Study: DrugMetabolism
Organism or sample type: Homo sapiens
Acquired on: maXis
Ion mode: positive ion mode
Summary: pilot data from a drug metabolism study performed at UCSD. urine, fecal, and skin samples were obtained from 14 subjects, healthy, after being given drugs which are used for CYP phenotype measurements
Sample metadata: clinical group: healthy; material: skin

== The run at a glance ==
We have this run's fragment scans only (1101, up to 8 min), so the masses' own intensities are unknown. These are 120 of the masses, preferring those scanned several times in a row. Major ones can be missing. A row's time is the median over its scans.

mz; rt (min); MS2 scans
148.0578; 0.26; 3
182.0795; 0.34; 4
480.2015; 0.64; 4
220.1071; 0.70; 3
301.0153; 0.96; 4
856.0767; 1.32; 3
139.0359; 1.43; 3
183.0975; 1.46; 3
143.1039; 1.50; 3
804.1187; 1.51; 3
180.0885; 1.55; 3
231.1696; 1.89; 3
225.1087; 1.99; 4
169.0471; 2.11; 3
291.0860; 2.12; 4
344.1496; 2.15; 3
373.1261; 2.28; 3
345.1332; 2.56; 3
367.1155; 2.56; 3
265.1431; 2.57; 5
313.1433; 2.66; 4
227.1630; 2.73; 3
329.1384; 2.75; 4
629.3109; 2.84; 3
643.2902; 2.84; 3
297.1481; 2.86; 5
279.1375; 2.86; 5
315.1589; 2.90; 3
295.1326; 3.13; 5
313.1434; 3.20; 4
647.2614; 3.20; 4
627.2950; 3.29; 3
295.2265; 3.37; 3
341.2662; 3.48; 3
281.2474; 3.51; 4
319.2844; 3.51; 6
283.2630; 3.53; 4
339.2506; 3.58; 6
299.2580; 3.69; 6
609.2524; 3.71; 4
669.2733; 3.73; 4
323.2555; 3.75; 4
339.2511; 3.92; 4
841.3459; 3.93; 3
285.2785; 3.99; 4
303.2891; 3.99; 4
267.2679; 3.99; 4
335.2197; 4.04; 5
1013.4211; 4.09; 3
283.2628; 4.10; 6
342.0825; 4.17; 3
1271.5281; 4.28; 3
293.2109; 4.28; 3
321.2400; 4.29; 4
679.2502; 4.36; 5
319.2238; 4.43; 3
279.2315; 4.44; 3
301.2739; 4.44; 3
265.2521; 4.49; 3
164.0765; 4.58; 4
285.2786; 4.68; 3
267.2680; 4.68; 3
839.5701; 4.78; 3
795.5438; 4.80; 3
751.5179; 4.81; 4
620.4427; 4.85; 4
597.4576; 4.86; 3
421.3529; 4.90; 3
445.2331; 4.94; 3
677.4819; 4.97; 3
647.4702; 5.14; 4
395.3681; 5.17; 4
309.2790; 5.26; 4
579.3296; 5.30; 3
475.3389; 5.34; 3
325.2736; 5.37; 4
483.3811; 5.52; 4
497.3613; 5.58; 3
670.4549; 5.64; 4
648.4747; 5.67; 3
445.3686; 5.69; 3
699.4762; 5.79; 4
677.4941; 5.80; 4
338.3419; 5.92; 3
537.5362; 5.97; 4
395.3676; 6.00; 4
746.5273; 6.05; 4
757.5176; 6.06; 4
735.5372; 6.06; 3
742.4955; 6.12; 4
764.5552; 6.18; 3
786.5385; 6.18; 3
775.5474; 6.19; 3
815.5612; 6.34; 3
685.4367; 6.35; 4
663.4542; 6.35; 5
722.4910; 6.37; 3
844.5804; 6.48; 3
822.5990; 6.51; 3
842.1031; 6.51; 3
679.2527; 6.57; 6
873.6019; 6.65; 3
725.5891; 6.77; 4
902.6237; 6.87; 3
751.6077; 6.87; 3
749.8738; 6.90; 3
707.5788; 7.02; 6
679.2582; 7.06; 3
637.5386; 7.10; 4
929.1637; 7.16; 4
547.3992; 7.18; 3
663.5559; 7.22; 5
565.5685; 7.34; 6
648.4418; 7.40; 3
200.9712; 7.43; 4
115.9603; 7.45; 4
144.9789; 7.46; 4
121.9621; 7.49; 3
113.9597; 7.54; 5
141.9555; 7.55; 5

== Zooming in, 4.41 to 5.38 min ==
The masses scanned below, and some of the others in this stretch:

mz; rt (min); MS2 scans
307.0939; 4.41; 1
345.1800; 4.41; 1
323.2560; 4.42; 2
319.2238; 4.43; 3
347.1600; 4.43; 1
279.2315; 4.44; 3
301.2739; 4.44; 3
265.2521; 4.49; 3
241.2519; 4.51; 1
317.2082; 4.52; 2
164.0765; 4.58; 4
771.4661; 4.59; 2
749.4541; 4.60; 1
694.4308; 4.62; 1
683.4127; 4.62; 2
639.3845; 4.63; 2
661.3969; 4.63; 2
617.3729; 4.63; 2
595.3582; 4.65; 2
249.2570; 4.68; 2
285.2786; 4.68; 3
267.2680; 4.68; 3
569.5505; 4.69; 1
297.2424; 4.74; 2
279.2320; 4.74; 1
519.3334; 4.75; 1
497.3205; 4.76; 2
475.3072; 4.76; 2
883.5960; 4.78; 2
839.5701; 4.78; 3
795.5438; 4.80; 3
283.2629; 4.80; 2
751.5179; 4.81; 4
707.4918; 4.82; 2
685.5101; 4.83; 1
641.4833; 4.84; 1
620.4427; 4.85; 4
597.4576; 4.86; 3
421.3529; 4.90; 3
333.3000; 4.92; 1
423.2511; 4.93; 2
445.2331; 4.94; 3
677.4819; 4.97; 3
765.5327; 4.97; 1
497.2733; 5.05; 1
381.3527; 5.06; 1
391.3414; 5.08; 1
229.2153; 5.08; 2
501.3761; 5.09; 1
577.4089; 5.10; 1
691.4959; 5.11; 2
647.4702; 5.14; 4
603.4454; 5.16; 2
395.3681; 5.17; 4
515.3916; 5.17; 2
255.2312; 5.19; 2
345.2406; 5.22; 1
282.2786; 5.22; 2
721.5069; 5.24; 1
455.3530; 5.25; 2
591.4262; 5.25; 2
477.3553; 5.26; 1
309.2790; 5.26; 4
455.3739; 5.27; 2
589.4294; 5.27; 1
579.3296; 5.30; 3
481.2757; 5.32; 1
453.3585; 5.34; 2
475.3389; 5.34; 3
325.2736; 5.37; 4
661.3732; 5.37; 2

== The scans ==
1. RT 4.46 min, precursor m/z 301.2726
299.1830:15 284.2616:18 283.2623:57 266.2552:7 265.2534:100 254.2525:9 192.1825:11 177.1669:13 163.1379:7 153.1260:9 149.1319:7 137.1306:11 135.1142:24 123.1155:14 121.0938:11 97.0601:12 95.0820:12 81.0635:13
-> Ion formula C18H37O3+; adduct and structure open. Confidence 0.97.
Annotated peaks: 123.1155 = C9H15+; 137.1306 = C10H17+; 149.1319 = C11H17+; 153.1260 = C10H17O+; 265.2534 = C18H33O+ (2 H2O lost); 283.2623 = C18H35O2+ (H2O lost)
Possible structures for C18H36O3 [M+H]+ (probability): 0.09 10(S)-Hydroxyoctadecanoic acid, CCCCCCCCC(O)CCCCCCCCC(=O)O; 0.06 8-hydroxyoctadecanoic acid, CCCCCCCCCCC(O)CCCCCCC(=O)O; 0.85 other

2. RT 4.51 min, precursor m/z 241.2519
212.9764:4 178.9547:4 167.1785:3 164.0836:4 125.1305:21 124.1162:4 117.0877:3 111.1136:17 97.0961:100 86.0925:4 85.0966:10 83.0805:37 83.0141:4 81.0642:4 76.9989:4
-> C16H33O+; most likely C16H32O as [M+H]+. No structure assigned. Much of the strong signal is not assigned to this ion.

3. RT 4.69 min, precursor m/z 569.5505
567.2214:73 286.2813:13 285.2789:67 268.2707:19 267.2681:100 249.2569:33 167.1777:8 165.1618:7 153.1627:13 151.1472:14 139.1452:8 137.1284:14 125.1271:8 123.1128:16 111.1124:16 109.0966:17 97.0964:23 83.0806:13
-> Ion formula C36H73O4+; adduct and structure open. Confidence 0.96.
Annotated peaks: 151.1472 = C11H19+; 153.1627 = C11H21+; 165.1618 = C12H21+; 167.1777 = C12H23+; 249.2569 = C18H33+; 267.2681 = C18H35O+; 285.2789 = C18H37O2+

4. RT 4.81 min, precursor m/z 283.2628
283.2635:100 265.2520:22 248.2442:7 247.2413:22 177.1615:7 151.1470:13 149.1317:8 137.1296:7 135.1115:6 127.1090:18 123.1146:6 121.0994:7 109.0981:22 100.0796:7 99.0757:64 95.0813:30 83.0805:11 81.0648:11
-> Ion formula C18H35O2+; adduct and structure open.

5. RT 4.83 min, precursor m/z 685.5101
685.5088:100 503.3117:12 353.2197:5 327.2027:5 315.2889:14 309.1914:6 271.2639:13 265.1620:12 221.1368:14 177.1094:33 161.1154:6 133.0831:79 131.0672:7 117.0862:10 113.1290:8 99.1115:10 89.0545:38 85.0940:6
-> Ion formula probably C35H73O12+. A better scan would help confirm this. Much of the strong signal is not assigned to this ion.

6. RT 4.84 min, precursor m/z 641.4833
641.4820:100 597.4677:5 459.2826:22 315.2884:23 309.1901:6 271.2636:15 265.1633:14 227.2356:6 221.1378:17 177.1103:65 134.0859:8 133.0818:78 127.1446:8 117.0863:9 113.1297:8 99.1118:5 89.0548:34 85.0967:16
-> Ion formula probably C33H69O11+. A better scan would help confirm this.

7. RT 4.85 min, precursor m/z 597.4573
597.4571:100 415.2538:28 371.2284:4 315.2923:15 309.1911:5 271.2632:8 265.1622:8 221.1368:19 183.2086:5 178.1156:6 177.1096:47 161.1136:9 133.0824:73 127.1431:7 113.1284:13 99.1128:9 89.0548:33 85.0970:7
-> C31H65O10+; most likely C31H64O10 as [M+H]+. No structure assigned.

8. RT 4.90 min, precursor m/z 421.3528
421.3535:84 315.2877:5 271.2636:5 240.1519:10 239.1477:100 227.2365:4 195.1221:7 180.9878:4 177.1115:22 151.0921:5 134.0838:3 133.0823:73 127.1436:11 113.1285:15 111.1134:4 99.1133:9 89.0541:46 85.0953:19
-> Ion formula C23H49O6+; adduct and structure open. A better scan would help confirm this.

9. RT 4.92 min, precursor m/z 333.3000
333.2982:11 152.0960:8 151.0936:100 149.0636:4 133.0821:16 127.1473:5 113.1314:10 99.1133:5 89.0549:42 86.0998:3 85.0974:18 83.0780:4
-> Ion formula probably C19H41O4+. A better scan would help confirm this. Much of the strong signal is not assigned to this ion.

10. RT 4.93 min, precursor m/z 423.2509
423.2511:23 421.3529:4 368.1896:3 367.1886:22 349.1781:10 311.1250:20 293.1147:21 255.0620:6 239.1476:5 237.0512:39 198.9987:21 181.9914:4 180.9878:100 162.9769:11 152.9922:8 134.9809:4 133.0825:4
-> [M+H]+ of C20H39O7P, probably dibutyl 2-dibutoxyphosphorylbutanedioate, CCCCOC(=O)CC(C(=O)OCCCC)P(=O)(OCCCC)OCCCC. Confidence 0.76.
Annotated peaks: 162.9769 = C4H4O5P+; 180.9878 = C4H6O6P+; 198.9987 = C4H8O7P+; 237.0512 = C8H14O6P+ (C12H26O lost); 255.0620 = C8H16O7P+ (C12H24 lost); 293.1147 = C12H22O6P+ (C8H18O lost); 311.1250 = C12H24O7P+ (C8H16 lost); 349.1781 = C16H30O6P+ (C4H10O lost); 367.1886 = C16H32O7P+ (C4H8 lost); 423.2511 = C20H40O7P+ precursor
Possible structures for C20H39O7P [M+H]+ (probability): 0.76 dibutyl 2-dibutoxyphosphorylbutanedioate, CCCCOC(=O)CC(C(=O)OCCCC)P(=O)(OCCCC)OCCCC; 0.24 other

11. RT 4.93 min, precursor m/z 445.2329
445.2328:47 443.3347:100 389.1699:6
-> Elutes with scan 10, and together they fit one molecule, C20H39O7P, as [M+H]+ there and [M+Na]+ here. That would make the ion C20H39NaO7P+.

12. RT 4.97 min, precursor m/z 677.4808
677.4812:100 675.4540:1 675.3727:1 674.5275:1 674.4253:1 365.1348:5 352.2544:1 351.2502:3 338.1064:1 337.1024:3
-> Ion formula probably C34H70NaO11+. This ion alone may not settle the call.

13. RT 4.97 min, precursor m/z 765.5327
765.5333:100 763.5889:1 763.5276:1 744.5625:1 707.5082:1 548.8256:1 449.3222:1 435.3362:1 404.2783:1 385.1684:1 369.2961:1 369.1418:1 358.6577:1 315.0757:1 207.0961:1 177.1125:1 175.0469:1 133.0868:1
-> Ion formula probably C42H79NaO8P+. This ion alone may not settle the call. Confidence 0.71.
Annotated peaks: 175.0469 = C5H13NaO3P+; 207.0961 = C10H16NaO3+; 765.5333 = C42H79NaO8P+ precursor

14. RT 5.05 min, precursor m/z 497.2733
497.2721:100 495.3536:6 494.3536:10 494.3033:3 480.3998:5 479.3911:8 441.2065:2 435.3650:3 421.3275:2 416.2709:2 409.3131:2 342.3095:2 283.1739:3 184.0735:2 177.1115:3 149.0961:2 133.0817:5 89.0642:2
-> Ion formula C24H42NaO9+; adduct and structure open. This ion alone may not settle the call.

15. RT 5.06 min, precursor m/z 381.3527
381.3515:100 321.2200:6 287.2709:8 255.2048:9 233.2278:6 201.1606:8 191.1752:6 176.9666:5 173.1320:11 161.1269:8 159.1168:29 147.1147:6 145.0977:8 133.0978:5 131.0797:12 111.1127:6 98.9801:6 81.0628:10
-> Ion formula probably C28H45+. A better scan would help confirm this.

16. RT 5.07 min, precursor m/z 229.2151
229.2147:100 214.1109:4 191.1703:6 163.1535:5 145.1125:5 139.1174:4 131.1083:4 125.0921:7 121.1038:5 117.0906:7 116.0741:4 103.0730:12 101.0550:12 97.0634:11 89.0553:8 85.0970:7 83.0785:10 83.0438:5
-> Ion formula C14H29O2+; adduct and structure open. A better scan would help confirm this.

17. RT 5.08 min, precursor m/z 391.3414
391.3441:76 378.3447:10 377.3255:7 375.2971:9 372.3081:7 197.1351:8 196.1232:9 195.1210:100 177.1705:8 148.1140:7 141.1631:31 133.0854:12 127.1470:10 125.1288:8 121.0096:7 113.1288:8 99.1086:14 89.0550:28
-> Ion formula probably C22H47O5+. Confidence 0.57.
Annotated peaks: 127.1470 = C9H19+; 141.1631 = C10H21+; 195.1210 = C8H19O5+ (C14H28 lost); 377.3255 = C21H45O5+ (CH2 lost); 391.3441 = C22H47O5+ precursor
Possible structures for C22H46O5 [M+H]+ (probability): 0.38 2-[2-[2-(2-tetradecoxyethoxy)ethoxy]ethoxy]ethanol, CCCCCCCCCCCCCCOCCOCCOCCOCCO; 0.05 2-[2-[2-(2-tetradecan-6-yloxyethoxy)ethoxy]ethoxy]ethanol, CCCCCCCCC(CCCCC)OCCOCCOCCOCCO; 0.57 other

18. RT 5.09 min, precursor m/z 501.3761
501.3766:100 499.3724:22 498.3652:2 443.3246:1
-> Ion formula probably C26H54NaO7+. This ion alone may not settle the call.

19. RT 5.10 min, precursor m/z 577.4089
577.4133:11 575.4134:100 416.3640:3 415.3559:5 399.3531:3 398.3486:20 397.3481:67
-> Ion formula probably C34H57O7+. A better scan would help confirm this. Much of the strong signal is not assigned to this ion.

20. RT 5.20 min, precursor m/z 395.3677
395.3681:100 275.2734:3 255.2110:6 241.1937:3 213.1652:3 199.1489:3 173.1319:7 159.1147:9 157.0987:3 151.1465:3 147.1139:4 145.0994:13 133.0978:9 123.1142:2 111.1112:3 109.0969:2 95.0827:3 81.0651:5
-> Ion formula probably C29H47+. A better scan would help confirm this.

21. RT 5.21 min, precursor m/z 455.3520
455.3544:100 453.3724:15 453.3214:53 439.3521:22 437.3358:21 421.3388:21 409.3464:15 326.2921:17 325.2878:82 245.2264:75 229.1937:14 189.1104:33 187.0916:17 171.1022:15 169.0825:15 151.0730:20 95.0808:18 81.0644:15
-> Ion formula C30H47O3+; adduct and structure open.

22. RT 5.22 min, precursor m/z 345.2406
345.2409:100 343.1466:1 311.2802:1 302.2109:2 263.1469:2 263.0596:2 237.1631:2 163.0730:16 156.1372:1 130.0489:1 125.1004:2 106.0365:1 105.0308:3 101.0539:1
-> C20H34NaO3+; most likely C20H34O3 as [M+Na]+. No structure assigned. This ion alone may not settle the call. Confidence 0.70.
Annotated peaks: 105.0308 = C5H6NaO+; 345.2409 = C20H34NaO3+ precursor

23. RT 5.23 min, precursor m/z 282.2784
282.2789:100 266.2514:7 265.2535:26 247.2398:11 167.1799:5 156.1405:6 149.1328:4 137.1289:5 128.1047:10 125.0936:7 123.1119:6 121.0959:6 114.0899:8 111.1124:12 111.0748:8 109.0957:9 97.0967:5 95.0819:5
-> Probably FA 18:1 amide, C18H35NO, as [M+H]+.

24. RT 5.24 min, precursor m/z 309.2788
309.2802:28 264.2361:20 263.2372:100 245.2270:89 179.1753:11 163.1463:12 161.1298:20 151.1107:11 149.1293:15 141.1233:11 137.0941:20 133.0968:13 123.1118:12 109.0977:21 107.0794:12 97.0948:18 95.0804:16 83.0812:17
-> A weak lead: FA 18:2 ethyl ester, C20H36O2, [M+H]+. A better scan would help confirm this. Confidence 0.69.
Annotated peaks: 137.0941 = C9H13O+ (C11H24O lost); 151.1107 = C10H15O+ (C10H22O lost); 163.1463 = C12H19+ (C8H18O2 lost); 245.2270 = C18H29+; 263.2372 = C18H31O+ (C2H6O lost); 309.2802 = C20H37O2+ precursor

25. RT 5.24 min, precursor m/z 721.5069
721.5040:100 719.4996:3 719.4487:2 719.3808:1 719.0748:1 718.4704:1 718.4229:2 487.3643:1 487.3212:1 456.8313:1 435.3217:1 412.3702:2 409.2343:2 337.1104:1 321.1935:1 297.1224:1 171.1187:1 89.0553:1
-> Ion formula probably C36H74NaO12+. This ion alone may not settle the call.

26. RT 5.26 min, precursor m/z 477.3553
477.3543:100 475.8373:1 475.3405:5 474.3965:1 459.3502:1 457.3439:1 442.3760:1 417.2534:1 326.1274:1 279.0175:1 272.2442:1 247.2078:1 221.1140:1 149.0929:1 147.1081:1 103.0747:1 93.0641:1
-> Ion formula probably C27H50NaO5+. This ion alone may not settle the call.

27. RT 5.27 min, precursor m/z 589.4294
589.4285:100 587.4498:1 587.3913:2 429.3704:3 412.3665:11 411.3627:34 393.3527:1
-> Ion formula C30H62NaO9+; adduct and structure open. This ion alone may not settle the call.

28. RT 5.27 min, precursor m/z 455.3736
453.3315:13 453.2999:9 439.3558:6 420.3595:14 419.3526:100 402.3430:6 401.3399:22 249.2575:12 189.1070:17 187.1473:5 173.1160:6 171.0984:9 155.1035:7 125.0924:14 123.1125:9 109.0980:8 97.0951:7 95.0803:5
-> Ion formula probably C27H51O5+. Confidence 0.51.
Annotated peaks: 173.1160 = C9H17O3+; 187.1473 = C14H19+; 249.2575 = C18H33+; 401.3399 = C27H45O2+ (3 H2O lost); 419.3526 = C27H47O3+ (2 H2O lost)

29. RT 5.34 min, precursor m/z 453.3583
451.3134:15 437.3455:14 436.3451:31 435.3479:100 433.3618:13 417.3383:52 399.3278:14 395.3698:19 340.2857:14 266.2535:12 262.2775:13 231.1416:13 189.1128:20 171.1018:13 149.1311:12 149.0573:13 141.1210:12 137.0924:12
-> Ion formula probably C27H49O5+.

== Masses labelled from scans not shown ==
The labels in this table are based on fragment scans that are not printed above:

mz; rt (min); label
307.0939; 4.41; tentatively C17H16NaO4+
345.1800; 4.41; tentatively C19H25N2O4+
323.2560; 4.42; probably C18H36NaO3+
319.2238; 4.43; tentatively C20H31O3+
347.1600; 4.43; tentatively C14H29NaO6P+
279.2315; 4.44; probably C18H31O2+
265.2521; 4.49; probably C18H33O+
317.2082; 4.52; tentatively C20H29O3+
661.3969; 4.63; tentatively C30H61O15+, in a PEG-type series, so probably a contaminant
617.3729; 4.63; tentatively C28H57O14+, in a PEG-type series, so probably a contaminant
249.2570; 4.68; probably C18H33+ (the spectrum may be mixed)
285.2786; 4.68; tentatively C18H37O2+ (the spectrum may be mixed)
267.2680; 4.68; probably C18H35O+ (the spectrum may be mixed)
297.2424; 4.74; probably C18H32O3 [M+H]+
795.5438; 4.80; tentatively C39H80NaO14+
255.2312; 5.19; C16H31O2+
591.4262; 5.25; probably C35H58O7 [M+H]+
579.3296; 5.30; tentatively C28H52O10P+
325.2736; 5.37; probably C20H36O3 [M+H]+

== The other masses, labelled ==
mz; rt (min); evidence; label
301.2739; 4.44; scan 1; C18H37O3+
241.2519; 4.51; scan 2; probably C16H32O [M+H]+ (the spectrum may be mixed)
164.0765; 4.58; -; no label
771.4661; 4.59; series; probably an ethoxylated polymer, one of a series 44.026 Da apart in neutral mass
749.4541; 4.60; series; probably an ethoxylated polymer, one of a series 44.026 Da apart in neutral mass
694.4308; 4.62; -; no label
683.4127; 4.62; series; probably an ethoxylated polymer, one of a series 44.026 Da apart in neutral mass
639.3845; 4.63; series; probably an ethoxylated polymer, one of a series 44.026 Da apart in neutral mass
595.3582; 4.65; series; probably an ethoxylated polymer, one of a series 44.026 Da apart in neutral mass
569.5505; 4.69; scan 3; C36H73O4+
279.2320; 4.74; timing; probably [M+H-H2O]+ of the molecule that gives 297.2424 (C18H32O3)
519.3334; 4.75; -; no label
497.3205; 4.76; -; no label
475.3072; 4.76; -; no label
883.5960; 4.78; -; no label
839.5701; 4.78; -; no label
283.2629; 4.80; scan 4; probably C18H35O2+
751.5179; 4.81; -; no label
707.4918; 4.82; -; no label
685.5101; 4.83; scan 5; tentatively C35H73O12+ (the spectrum may be mixed)
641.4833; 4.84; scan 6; tentatively C33H69O11+
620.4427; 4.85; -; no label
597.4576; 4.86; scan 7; probably C31H64O10 [M+H]+
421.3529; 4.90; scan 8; probably C23H49O6+
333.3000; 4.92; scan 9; tentatively C19H41O4+ (the spectrum may be mixed)
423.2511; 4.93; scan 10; likely dibutyl 2-dibutoxyphosphorylbutanedioate, C20H39O7P [M+H]+, usually a lab contaminant
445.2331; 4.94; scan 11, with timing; probably [M+Na]+ of the molecule that gives 423.2511 (likely dibutyl 2-dibutoxyphosphorylbutanedioate), usually a lab contaminant
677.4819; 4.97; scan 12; tentatively C34H70NaO11+
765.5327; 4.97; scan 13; tentatively C42H79NaO8P+
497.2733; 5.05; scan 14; probably C24H42NaO9+
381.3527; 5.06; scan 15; tentatively C28H45+
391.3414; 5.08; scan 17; tentatively C22H47O5+
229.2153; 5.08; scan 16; probably C14H29O2+
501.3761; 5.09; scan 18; tentatively C26H54NaO7+
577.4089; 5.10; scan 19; tentatively C34H57O7+ (the spectrum may be mixed)
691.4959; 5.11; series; probably an ethoxylated polymer, one of a series 44.026 Da apart in neutral mass
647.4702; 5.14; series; probably an ethoxylated polymer, one of a series 44.026 Da apart in neutral mass
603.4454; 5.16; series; probably an ethoxylated polymer, one of a series 44.026 Da apart in neutral mass
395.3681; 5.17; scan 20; tentatively C29H47+
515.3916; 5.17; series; probably an ethoxylated polymer, one of a series 44.026 Da apart in neutral mass
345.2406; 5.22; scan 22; probably C20H34O3 [M+Na]+
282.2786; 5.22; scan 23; likely FA 18:1 amide, C18H35NO [M+H]+, usually a lab contaminant
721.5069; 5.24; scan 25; tentatively C36H74NaO12+
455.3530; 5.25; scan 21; probably C30H47O3+
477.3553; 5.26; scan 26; tentatively C27H50NaO5+
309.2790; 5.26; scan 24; tentatively FA 18:2 ethyl ester, C20H36O2 [M+H]+
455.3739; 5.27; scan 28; tentatively C27H51O5+
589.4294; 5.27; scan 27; probably C30H62NaO9+
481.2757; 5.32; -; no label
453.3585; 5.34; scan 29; tentatively C27H49O5+
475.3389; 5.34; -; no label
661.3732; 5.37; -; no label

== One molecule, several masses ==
- At 4.74 min, 2 masses probably come from one molecule, C18H32O3: 297.2424 [M+H]+ and 279.2320 [M+H-H2O]+.
- At 4.93 min, 2 masses probably come from one molecule, likely dibutyl 2-dibutoxyphosphorylbutanedioate (C20H39O7P), usually a lab contaminant: 423.2511 [M+H]+ and 445.2331 [M+Na]+.